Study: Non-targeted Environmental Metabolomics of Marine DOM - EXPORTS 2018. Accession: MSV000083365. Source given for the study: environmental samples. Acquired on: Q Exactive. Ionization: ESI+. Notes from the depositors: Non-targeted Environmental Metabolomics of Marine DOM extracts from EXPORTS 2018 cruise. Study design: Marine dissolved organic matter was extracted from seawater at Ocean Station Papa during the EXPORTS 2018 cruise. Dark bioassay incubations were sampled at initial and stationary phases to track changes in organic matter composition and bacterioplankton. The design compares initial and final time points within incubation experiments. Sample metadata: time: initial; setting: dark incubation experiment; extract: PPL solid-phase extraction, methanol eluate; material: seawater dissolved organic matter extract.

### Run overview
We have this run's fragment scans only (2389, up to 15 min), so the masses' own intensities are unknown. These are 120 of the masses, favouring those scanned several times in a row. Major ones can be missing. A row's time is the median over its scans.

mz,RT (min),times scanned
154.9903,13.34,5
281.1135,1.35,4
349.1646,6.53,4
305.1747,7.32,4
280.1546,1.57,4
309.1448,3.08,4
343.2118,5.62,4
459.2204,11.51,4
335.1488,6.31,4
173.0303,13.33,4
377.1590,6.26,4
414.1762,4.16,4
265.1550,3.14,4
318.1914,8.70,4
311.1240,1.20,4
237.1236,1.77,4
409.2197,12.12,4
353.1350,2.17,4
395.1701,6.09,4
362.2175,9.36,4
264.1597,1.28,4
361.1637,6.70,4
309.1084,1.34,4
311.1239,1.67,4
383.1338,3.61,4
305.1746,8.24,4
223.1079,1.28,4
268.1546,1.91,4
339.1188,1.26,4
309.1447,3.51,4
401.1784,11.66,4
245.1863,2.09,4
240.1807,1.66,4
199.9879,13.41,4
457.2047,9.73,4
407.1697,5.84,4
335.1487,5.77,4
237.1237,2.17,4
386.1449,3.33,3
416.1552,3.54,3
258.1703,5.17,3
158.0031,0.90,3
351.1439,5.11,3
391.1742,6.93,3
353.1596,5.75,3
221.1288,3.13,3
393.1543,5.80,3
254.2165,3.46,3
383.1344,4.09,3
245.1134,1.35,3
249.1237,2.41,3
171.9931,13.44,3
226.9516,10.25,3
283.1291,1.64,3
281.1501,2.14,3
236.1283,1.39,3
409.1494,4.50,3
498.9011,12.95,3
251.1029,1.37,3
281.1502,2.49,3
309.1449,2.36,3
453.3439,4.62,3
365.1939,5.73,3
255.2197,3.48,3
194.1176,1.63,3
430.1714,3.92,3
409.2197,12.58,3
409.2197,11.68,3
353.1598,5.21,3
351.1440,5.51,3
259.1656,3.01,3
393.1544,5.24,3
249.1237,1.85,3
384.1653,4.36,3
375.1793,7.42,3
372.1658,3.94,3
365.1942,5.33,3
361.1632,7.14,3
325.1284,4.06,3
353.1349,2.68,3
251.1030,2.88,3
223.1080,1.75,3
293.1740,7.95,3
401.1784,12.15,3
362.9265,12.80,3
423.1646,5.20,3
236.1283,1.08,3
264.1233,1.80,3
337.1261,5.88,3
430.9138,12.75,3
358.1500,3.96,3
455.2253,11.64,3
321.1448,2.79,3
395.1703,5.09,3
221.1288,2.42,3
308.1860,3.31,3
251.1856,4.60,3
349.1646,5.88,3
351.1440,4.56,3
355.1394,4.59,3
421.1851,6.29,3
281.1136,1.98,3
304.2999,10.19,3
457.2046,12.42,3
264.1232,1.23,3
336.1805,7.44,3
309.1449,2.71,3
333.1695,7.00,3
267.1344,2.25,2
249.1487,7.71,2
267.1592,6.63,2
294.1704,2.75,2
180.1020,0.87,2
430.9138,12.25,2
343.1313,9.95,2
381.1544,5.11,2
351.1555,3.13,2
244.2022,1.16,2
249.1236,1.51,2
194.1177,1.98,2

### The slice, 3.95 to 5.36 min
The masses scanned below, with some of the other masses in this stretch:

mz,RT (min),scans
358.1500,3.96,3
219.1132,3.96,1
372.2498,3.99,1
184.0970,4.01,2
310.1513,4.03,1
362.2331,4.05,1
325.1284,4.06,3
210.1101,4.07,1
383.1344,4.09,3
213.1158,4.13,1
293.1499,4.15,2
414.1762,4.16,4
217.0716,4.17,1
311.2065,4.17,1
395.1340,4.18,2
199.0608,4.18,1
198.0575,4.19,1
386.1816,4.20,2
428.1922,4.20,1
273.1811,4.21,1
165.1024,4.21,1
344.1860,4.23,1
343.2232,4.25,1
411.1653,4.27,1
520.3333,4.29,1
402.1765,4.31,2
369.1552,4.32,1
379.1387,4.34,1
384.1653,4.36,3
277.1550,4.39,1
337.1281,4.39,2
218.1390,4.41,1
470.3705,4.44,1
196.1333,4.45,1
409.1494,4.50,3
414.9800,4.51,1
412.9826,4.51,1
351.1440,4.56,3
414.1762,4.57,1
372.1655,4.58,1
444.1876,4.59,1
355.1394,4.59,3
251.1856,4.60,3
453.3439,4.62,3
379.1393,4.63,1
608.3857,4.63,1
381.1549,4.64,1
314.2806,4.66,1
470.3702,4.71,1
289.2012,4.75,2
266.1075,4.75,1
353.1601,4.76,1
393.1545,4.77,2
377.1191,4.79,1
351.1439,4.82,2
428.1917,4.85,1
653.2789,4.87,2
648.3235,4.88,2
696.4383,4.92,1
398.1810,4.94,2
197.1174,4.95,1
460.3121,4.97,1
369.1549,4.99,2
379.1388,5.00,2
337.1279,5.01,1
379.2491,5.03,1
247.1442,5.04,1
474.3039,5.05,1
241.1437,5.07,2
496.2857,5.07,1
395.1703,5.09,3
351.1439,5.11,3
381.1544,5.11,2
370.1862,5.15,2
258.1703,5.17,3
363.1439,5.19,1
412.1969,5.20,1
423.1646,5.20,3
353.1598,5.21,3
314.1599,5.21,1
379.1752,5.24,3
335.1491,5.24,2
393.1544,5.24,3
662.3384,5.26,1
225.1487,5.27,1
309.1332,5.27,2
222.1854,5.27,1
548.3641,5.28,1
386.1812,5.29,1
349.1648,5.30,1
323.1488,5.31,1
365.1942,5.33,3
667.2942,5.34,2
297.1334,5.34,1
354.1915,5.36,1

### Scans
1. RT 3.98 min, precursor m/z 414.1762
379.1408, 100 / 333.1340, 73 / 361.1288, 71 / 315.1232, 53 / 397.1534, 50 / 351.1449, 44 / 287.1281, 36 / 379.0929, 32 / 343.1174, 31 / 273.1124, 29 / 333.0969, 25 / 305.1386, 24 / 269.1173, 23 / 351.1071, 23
Ion C19H28NO9+, likely [M+NH4]+ of C19H24O9; structure open.
Annotated peaks:
- 269.1173 C17H17O3+
- 273.1124 C16H17O4+
- 287.1281 C17H19O4+
- 305.1386 C17H21O5+
- 315.1232 C18H19O5+
- 333.0969 C17H17O7+
- 333.1340 C18H21O6+
- 343.1174 C19H19O6+
- 351.1071 C17H19O8+
- 351.1449 C18H23O7+ (loss of CH5NO2)
- 361.1288 C19H21O7+ (loss of 2 H2O + NH3)

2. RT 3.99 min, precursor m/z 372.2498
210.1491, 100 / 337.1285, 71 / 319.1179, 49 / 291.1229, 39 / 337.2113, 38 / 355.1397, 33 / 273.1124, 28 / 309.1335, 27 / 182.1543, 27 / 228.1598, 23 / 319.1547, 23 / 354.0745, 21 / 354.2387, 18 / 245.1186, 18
Composition C18H34N3O5+; not identified further. This scan alone may not settle the call. Some main peaks are unassigned, so the spectrum may be mixed.

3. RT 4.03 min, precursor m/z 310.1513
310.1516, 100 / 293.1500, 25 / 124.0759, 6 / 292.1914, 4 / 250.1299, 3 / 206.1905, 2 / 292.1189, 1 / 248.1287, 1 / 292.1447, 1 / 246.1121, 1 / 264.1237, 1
Precursor loses C2H4O2 to 250.1299. Low-mass fragments fit 124.0759 C7H10NO+.

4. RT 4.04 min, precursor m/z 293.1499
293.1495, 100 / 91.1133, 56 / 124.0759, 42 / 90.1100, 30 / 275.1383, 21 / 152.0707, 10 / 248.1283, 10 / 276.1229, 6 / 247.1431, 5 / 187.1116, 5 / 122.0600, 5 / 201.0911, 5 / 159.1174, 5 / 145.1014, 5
Composition C15H21N2O4+; not identified further. This scan alone may not settle the call.
Annotated peaks:
- 122.0600 C7H8NO+
- 124.0759 C7H10NO+
- 145.1014 C11H13+
- 152.0707 C8H10NO2+
- 159.1174 C12H15+
- 187.1116 C13H15O+
- 201.0911 C13H13O2+ (loss of C2H8N2O2)
- 248.1283 C14H18NO3+ (loss of CH3NO)
- 275.1383 C15H19N2O3+ (loss of H2O)
- 276.1229 C15H18NO4+ (loss of NH3)
- 293.1495 C15H21N2O4+ precursor

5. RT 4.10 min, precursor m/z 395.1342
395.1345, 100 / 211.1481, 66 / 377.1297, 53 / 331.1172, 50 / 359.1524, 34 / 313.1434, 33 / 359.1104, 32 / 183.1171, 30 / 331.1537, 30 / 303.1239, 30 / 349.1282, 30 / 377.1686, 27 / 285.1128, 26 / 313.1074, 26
Ion C19H23O9+, likely [M+H]+ of C19H22O9; structure open.
Annotated peaks:
- 183.1171 C14H15+
- 211.1481 C16H19+
- 285.1128 C17H17O4+
- 303.1239 C17H19O5+ (loss of C2H4O4)
- 313.1074 C18H17O5+
- 331.1172 C18H19O6+ (loss of CH2O2 + H2O)
- 349.1282 C18H21O7+ (loss of CH2O2)
- 395.1345 C19H23O9+ precursor

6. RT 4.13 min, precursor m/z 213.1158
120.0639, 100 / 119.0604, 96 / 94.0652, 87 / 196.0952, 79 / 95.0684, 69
Low-mass fragments fit 94.0652 C6H8N+.

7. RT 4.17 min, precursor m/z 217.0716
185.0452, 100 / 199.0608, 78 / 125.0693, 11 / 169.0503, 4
Precursor loses H2O to 199.0608, CH4O to 185.0452. Formula candidates: C10H17OS2+ 0.29.

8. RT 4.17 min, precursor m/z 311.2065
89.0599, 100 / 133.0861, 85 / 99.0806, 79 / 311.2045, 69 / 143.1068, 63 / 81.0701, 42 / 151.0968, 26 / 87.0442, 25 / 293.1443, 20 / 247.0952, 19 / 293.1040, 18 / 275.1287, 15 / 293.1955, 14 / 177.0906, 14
Precursor loses H2O to 293.1955. Formula candidates: C14H31O7+ 0.88. The first would be C14H30O7 as [M+H]+. Assuming C14H31O7+: fragment formulas: 293.1955 C14H29O6+, 151.0968 C6H15O4+, 143.1068 C8H15O2+, 133.0861 C6H13O3+, 99.0806 C6H11O+, 89.0599 C4H9O2+, 87.0442 C4H7O2+, 81.0701 C6H9+.

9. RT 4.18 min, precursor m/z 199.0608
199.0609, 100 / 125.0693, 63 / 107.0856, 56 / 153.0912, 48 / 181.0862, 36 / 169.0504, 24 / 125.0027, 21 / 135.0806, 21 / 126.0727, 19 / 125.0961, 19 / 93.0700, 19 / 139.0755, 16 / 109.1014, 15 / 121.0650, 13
Precursor loses CH2O to 169.0504. Low-mass fragments fit 139.0755 C8H11O2+, 121.0650 C8H9O+, 93.0700 C7H9+.

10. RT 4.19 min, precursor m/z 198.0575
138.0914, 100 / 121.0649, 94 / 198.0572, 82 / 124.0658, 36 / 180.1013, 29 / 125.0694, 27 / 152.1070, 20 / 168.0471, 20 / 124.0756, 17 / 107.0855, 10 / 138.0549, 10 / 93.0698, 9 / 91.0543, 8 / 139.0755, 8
Precursor loses CH2O to 168.0471. Low-mass fragments fit 139.0755 C8H11O2+, 138.0914 C8H12NO+, 138.0549 C7H8NO2+, 124.0756 C7H10NO+, 121.0649 C8H9O+, 107.0855 C8H11+, 93.0698 C7H9+, 91.0543 C7H7+.

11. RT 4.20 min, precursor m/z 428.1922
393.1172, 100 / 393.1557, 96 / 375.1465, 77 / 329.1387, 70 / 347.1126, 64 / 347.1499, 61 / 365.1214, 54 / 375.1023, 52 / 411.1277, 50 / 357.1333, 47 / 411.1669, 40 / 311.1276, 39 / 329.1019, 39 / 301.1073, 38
Composition C20H30NO9+; not identified further.
Annotated peaks:
- 301.1073 C17H17O5+
- 311.1276 C19H19O4+
- 329.1019 C18H17O6+
- 329.1387 C19H21O5+
- 347.1126 C18H19O7+
- 347.1499 C19H23O6+
- 357.1333 C20H21O6+
- 393.1557 C20H25O8+ (loss of H2O + NH3)

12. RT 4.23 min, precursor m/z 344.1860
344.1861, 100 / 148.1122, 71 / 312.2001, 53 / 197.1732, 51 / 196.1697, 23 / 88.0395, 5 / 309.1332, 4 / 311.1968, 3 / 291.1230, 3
Best ion formula, uncertain: C20H26NO4+.

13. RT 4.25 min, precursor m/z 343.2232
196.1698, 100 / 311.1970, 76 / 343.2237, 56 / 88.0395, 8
Best ion formula, uncertain: C17H31N2O5+. This scan alone may not settle the call.
Annotated peaks:
- 88.0395 C3H6NO2+
- 196.1698 C12H22NO+
- 311.1970 C16H27N2O4+ (loss of CH4O)
- 343.2237 C17H31N2O5+ precursor

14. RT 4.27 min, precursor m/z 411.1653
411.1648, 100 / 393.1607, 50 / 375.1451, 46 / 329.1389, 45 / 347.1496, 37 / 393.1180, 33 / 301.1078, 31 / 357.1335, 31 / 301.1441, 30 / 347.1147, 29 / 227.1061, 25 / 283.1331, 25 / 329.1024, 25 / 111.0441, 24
Composition C20H27O9+; not identified further.
Annotated peaks:
- 111.0441 C6H7O2+
- 227.1061 C15H15O2+
- 283.1331 C18H19O3+
- 301.1078 C17H17O5+
- 301.1441 C18H21O4+
- 329.1024 C18H17O6+
- 329.1389 C19H21O5+
- 347.1496 C19H23O6+ (loss of CH2O2 + H2O)
- 357.1335 C20H21O6+ (loss of 3 H2O)
- 375.1451 C20H23O7+ (loss of 2 H2O)
- 411.1648 C20H27O9+ precursor

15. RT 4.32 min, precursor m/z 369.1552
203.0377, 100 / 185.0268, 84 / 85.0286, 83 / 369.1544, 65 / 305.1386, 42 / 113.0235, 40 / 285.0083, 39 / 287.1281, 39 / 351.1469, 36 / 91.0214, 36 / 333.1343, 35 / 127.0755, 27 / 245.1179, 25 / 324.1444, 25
Likely calcium adduct ion: CaC12H29N2O8+.

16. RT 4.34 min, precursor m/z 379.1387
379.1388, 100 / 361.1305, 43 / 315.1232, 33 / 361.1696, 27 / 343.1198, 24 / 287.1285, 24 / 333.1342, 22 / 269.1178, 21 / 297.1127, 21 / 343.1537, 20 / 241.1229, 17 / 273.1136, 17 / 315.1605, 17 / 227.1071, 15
Composition C19H23O8+; not identified further.
Annotated peaks:
- 227.1071 C15H15O2+
- 241.1229 C16H17O2+
- 269.1178 C17H17O3+
- 287.1285 C17H19O4+ (loss of C2H4O4)
- 297.1127 C18H17O4+
- 315.1232 C18H19O5+ (loss of CH2O2 + H2O)
- 333.1342 C18H21O6+ (loss of CH2O2)
- 379.1388 C19H23O8+ precursor

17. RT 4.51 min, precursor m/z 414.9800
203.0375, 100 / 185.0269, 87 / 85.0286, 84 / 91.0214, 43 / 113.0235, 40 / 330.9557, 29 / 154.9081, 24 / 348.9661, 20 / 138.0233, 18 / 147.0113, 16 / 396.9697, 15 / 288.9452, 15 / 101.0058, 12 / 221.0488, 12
Precursor loses H2O to 396.9697. Low-mass fragments fit 113.0235 C5H5O3+, 85.0286 C4H5O2+.

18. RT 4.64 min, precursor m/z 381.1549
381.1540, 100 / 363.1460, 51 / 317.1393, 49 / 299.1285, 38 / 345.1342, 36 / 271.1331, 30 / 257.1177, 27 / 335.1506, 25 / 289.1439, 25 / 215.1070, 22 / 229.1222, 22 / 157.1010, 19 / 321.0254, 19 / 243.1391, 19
Ion C19H25O8+, likely [M+H]+ of C19H24O8; structure open.
Annotated peaks:
- 157.1010 C12H13+
- 215.1070 C14H15O2+
- 229.1222 C15H17O2+
- 243.1391 C16H19O2+
- 257.1177 C16H17O3+
- 271.1331 C17H19O3+
- 289.1439 C17H21O4+ (loss of C2H4O4)
- 299.1285 C18H19O4+
- 317.1393 C18H21O5+ (loss of CH2O2 + H2O)
- 345.1342 C19H21O6+ (loss of 2 H2O)
- 381.1540 C19H25O8+ precursor

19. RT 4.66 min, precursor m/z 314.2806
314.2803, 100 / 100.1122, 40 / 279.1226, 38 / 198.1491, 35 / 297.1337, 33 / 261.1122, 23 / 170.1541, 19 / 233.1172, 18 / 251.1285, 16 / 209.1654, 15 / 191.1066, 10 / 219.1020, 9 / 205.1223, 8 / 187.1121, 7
Ion C17H36N3O2+, likely [M+H]+ of C17H35N3O2; structure open.

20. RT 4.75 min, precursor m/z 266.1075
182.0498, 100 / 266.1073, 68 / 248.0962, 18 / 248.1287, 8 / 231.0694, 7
Likely CSc1nc(NCC=C(C)CO)c2[nH]cnc2n1 (C11H15N5OS, [M+H]+).
Candidates for C11H15N5OS [M+H]+, with the chance of each:
- CSc1nc(NCC=C(C)CO)c2[nH]cnc2n1 77%
- other 23%
Annotated peaks:
- 182.0498 C6H8N5S+ from *Nc1nc(SC)nc2nc[nH]c12
- 231.0694 C11H11N4S+ (loss of H2O + NH3)
- 248.0962 C11H14N5S+ (loss of H2O)
- 266.1073 C11H16N5OS+ precursor

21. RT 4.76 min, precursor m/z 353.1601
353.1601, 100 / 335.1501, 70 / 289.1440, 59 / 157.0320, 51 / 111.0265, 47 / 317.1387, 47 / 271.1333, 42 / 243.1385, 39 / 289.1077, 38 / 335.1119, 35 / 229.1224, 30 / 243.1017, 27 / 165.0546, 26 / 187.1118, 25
Ion C18H25O7+, likely [M+H]+ of C18H24O7; structure open.
Annotated peaks:
- 165.0546 C9H9O3+
- 187.1118 C13H15O+
- 229.1224 C15H17O2+
- 243.1017 C15H15O3+
- 243.1385 C16H19O2+
- 271.1333 C17H19O3+
- 289.1077 C16H17O5+
- 289.1440 C17H21O4+ (loss of CH2O2 + H2O)
- 317.1387 C18H21O5+ (loss of 2 H2O)
- 335.1501 C18H23O6+ (loss of H2O)
- 353.1601 C18H25O7+ precursor

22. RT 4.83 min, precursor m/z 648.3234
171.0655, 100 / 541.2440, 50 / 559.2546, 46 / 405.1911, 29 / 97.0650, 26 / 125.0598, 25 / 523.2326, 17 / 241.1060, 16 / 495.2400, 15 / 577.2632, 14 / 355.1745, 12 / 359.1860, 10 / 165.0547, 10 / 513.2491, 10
Low-mass fragments fit 171.0655 C8H11O4+, 125.0598 C7H9O2+, 97.0650 C6H9O+.

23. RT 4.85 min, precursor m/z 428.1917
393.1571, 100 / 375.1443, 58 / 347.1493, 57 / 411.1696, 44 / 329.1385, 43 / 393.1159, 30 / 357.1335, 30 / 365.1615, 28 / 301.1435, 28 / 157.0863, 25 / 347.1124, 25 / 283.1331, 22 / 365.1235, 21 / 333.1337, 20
Ion C20H30NO9+, likely [M+NH4]+ of C20H26O9; structure open.
Annotated peaks:
- 157.0863 C8H13O3+
- 283.1331 C18H19O3+
- 301.1435 C18H21O4+
- 329.1385 C19H21O5+
- 333.1337 C18H21O6+
- 347.1124 C18H19O7+
- 347.1493 C19H23O6+
- 357.1335 C20H21O6+
- 365.1235 C18H21O8+
- 375.1443 C20H23O7+ (loss of 2 H2O + NH3)

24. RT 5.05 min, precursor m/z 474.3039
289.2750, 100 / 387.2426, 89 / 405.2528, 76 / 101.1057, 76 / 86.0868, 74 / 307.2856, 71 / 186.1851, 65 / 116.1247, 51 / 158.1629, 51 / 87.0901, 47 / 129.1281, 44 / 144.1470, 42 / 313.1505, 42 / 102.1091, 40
Unassigned.

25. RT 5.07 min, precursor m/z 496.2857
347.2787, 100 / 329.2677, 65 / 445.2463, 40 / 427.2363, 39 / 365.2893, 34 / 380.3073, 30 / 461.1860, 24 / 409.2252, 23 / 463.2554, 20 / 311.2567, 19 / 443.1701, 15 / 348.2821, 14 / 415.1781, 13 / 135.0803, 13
Low-mass fragments fit 135.0803 C9H11O+.

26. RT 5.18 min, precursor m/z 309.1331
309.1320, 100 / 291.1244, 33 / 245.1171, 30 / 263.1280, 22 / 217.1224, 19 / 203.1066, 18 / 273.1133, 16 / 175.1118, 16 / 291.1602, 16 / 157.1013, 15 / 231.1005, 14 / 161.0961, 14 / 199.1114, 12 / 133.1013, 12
Ion C16H21O6+, likely [M+H]+ of C16H20O6; structure open.
Annotated peaks:
- 133.1013 C10H13+
- 157.1013 C12H13+
- 161.0961 C11H13O+
- 175.1118 C12H15O+
- 199.1114 C14H15O+
- 203.1066 C13H15O2+
- 217.1224 C14H17O2+ (loss of C2H4O4)
- 245.1171 C15H17O3+ (loss of CH2O2 + H2O)
- 263.1280 C15H19O4+ (loss of CH2O2)
- 309.1320 C16H21O6+ precursor

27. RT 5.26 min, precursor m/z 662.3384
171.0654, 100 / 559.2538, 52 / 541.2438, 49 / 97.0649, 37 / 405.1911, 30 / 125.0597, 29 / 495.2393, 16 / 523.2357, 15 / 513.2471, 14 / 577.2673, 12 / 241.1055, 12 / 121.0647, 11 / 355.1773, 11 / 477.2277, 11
Best ion formula, uncertain: C31H52NO14+.
Annotated peaks:
- 97.0649 C6H9O+
- 121.0647 C8H9O+
- 125.0597 C7H9O2+
- 171.0654 C8H11O4+
- 355.1773 C21H25NO4+•
- 513.2471 C29H37O8+
- 559.2538 C30H39O10+

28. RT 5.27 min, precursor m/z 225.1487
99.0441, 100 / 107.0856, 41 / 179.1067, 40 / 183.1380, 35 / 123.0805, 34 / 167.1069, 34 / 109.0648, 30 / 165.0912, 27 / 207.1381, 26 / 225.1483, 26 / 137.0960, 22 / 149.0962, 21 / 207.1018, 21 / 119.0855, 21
Ion C13H21O3+, likely [M+H]+ of C13H20O3; structure open.
Annotated peaks:
- 99.0441 C5H7O2+
- 107.0856 C8H11+
- 109.0648 C7H9O+
- 119.0855 C9H11+
- 137.0960 C9H13O+ (loss of C4H8O2)
- 149.0962 C10H13O+ (loss of C3H8O2)
- 165.0912 C10H13O2+ (loss of C3H8O)
- 167.1069 C10H15O2+ (loss of C3H6O)
- 179.1067 C11H15O2+ (loss of C2H6O)
- 183.1380 C11H19O2+ (loss of C2H2O)
- 207.1381 C13H19O2+ (loss of H2O)
- 225.1483 C13H21O3+ precursor

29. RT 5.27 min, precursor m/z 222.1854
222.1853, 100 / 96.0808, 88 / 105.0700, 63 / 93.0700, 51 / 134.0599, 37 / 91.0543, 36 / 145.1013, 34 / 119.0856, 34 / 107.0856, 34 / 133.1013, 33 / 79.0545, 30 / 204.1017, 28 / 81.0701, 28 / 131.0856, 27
Composition C14H24NO+; not identified further.
Annotated peaks:
- 79.0545 C6H7+
- 81.0701 C6H9+
- 91.0543 C7H7+
- 93.0700 C7H9+
- 96.0808 C6H10N+
- 105.0700 C8H9+
- 107.0856 C8H11+
- 119.0856 C9H11+
- 133.1013 C10H13+ (loss of C4H11NO)
- 145.1013 C11H13+
- 222.1853 C14H24NO+ precursor

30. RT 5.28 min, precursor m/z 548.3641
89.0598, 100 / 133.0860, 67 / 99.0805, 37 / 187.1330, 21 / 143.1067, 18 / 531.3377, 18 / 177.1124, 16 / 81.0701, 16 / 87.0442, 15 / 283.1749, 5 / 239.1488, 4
Ion C24H54NO12+, likely [M+NH4]+ of C24H50O12; structure open. Class: Organooxygen compounds.
Annotated peaks:
- 81.0701 C6H9+
- 87.0442 C4H7O2+
- 89.0598 C4H9O2+
- 99.0805 C6H11O+
- 133.0860 C6H13O3+
- 143.1067 C8H15O2+
- 177.1124 C8H17O4+
- 187.1330 C10H19O3+
- 239.1488 C10H23O6+
- 283.1749 C12H27O7+
- 531.3377 C24H51O12+ (loss of NH3)

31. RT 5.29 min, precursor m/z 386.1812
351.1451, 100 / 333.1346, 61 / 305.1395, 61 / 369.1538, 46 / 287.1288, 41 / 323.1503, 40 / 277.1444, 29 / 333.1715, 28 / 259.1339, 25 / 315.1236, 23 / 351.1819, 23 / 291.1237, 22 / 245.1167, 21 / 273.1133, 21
Ion C18H28NO8+, likely [M+NH4]+ of C18H24O8; structure open.
Annotated peaks:
- 245.1167 C15H17O3+
- 259.1339 C16H19O3+
- 273.1133 C16H17O4+
- 277.1444 C16H21O4+
- 287.1288 C17H19O4+
- 291.1237 C16H19O5+
- 305.1395 C17H21O5+
- 315.1236 C18H19O5+
- 333.1346 C18H21O6+ (loss of 2 H2O + NH3)
- 351.1451 C18H23O7+ (loss of H2O + NH3)
- 369.1538 C18H25O8+ (loss of NH3)

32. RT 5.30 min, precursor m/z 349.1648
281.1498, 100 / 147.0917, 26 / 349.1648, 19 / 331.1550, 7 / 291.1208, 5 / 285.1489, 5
Ion C19H25O6+, likely [M+H]+ of C19H24O6; structure open. Some main peaks are unassigned, so the spectrum may be mixed.

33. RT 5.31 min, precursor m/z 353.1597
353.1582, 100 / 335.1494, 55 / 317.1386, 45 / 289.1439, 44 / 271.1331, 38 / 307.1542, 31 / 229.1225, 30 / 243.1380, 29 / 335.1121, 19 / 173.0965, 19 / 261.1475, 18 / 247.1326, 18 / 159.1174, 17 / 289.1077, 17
Composition C18H25O7+; not identified further.
Annotated peaks:
- 159.1174 C12H15+
- 173.0965 C12H13O+
- 229.1225 C15H17O2+
- 243.1380 C16H19O2+
- 247.1326 C15H19O3+
- 271.1331 C17H19O3+
- 289.1077 C16H17O5+
- 289.1439 C17H21O4+ (loss of CH2O2 + H2O)
- 307.1542 C17H23O5+ (loss of CH2O2)
- 317.1386 C18H21O5+ (loss of 2 H2O)
- 335.1494 C18H23O6+ (loss of H2O)
- 353.1582 C18H25O7+ precursor

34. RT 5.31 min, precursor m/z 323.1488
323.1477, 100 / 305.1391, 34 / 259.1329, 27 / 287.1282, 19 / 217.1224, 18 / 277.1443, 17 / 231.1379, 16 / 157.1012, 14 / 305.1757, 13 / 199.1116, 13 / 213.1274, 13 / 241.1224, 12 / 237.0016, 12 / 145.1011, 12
Composition C17H23O6+; not identified further.
Annotated peaks:
- 145.1011 C11H13+
- 157.1012 C12H13+
- 199.1116 C14H15O+
- 213.1274 C15H17O+
- 217.1224 C14H17O2+
- 231.1379 C15H19O2+ (loss of C2H4O4)
- 241.1224 C16H17O2+
- 259.1329 C16H19O3+ (loss of CH2O2 + H2O)
- 277.1443 C16H21O4+ (loss of CH2O2)
- 287.1282 C17H19O4+ (loss of 2 H2O)
- 305.1391 C17H21O5+ (loss of H2O)
- 323.1477 C17H23O6+ precursor

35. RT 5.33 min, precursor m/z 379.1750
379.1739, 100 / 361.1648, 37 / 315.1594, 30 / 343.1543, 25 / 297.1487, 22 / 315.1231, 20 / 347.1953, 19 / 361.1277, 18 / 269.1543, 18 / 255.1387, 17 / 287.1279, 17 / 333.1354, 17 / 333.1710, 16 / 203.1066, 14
Ion C20H27O7+, likely [M+H]+ of C20H26O7; structure open.
Annotated peaks:
- 203.1066 C13H15O2+
- 255.1387 C17H19O2+
- 269.1543 C18H21O2+
- 287.1279 C17H19O4+ (loss of C3H8O3)
- 297.1487 C19H21O3+
- 315.1231 C18H19O5+
- 315.1594 C19H23O4+ (loss of CH2O2 + H2O)
- 333.1710 C19H25O5+ (loss of CH2O2)
- 343.1543 C20H23O5+ (loss of 2 H2O)
- 361.1648 C20H25O6+ (loss of H2O)
- 379.1739 C20H27O7+ precursor

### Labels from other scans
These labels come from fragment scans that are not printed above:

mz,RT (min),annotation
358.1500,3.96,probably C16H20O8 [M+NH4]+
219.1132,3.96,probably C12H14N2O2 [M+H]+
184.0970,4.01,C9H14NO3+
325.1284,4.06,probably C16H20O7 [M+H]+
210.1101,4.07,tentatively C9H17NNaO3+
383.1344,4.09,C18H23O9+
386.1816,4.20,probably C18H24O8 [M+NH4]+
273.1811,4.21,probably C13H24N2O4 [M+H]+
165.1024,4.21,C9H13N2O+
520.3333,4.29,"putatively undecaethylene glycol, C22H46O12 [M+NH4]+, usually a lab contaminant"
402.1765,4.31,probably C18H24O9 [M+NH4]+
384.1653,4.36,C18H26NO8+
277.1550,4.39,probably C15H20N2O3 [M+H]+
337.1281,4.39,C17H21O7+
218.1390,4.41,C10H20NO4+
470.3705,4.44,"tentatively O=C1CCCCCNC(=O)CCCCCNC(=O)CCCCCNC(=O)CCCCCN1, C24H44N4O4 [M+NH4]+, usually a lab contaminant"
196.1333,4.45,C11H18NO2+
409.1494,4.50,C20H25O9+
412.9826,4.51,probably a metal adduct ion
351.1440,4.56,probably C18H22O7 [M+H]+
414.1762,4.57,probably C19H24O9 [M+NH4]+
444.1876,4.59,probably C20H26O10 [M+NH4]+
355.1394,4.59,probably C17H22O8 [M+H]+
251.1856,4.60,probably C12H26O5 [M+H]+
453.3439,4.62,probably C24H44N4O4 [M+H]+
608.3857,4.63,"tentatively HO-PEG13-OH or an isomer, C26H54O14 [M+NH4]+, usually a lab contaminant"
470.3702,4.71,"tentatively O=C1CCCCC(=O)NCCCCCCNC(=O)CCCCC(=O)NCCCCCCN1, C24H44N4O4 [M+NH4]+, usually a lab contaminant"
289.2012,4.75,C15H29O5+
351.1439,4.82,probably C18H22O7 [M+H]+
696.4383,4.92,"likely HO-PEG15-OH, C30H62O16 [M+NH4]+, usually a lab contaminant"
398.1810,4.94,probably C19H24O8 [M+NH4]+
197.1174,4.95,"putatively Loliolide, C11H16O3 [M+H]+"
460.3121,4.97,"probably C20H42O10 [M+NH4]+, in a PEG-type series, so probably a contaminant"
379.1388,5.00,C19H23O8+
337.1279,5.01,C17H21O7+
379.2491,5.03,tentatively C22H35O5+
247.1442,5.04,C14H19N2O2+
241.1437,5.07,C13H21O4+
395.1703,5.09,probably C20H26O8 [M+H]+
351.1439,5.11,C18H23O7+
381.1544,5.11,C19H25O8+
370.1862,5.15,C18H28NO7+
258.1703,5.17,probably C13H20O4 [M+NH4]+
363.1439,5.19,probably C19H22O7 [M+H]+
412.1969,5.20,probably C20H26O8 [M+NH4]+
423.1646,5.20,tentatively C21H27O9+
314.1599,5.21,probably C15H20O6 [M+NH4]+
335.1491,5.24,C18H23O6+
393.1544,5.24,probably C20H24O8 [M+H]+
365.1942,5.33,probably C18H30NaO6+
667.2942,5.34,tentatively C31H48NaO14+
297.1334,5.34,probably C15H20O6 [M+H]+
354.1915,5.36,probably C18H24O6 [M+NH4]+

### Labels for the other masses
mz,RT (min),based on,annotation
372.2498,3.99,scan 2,probably C18H34N3O5+ (the spectrum may be mixed)
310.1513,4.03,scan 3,unknown
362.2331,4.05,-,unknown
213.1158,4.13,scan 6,unknown
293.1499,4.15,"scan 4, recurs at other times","probably C15H21N2O4+ (perhaps background, or a peak's tail)"
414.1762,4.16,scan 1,probably C19H24O9 [M+NH4]+
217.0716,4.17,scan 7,unknown
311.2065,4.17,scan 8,unknown
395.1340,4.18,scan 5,probably C19H22O9 [M+H]+
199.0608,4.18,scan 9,unknown
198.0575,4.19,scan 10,unknown
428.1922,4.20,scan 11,C20H30NO9+
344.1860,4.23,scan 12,tentatively C20H26NO4+
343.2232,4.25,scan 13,tentatively C17H31N2O5+
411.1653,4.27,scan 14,C20H27O9+
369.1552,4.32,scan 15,probably a calcium adduct ion
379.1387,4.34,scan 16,C19H23O8+
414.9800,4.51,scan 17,unknown
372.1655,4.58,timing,probably [M+NH4]+ of the molecule that gives 355.1394 (C17H22O8)
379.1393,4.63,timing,probably [M+H-H2O]+ of the molecule that gives 414.1762 (C19H24O9)
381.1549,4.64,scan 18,probably C19H24O8 [M+H]+
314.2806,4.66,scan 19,probably C17H35N3O2 [M+H]+
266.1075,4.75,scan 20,"likely CSc1nc(NCC=C(C)CO)c2[nH]cnc2n1, C11H15N5OS [M+H]+"
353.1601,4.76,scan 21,probably C18H24O7 [M+H]+
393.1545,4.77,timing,probably [M+H-H2O]+ of the molecule that gives 428.1917 (C20H26O9)
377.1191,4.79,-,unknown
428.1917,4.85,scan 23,probably C20H26O9 [M+NH4]+
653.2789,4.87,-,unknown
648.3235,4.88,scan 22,unknown
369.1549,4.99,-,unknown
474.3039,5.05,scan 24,unknown
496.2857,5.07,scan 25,unknown
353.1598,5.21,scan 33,C18H25O7+
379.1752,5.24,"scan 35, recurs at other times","probably C20H26O7 [M+H]+ (perhaps background, or a peak's tail)"
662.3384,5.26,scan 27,tentatively C31H52NO14+
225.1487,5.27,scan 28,probably C13H20O3 [M+H]+
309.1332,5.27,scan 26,probably C16H20O6 [M+H]+
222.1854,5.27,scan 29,C14H24NO+
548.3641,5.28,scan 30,"probably C24H50O12 [M+NH4]+, in a PEG-type series, so probably a contaminant"
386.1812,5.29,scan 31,probably C18H24O8 [M+NH4]+
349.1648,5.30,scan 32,probably C19H24O6 [M+H]+ (the spectrum may be mixed)
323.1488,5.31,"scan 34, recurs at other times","C17H23O6+ (perhaps background, or a peak's tail)"

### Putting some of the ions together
- At 4.57 min, 2 masses probably come from one molecule, C19H24O9: 414.1762 [M+NH4]+ and 379.1393 [M+H-H2O]+.
- At 4.59 min, 2 masses probably come from one molecule, C17H22O8: 355.1394 [M+H]+ and 372.1655 [M+NH4]+.
- At 4.85 min, 2 masses probably come from one molecule, C20H26O9: 428.1917 [M+NH4]+ and 393.1545 [M+H-H2O]+.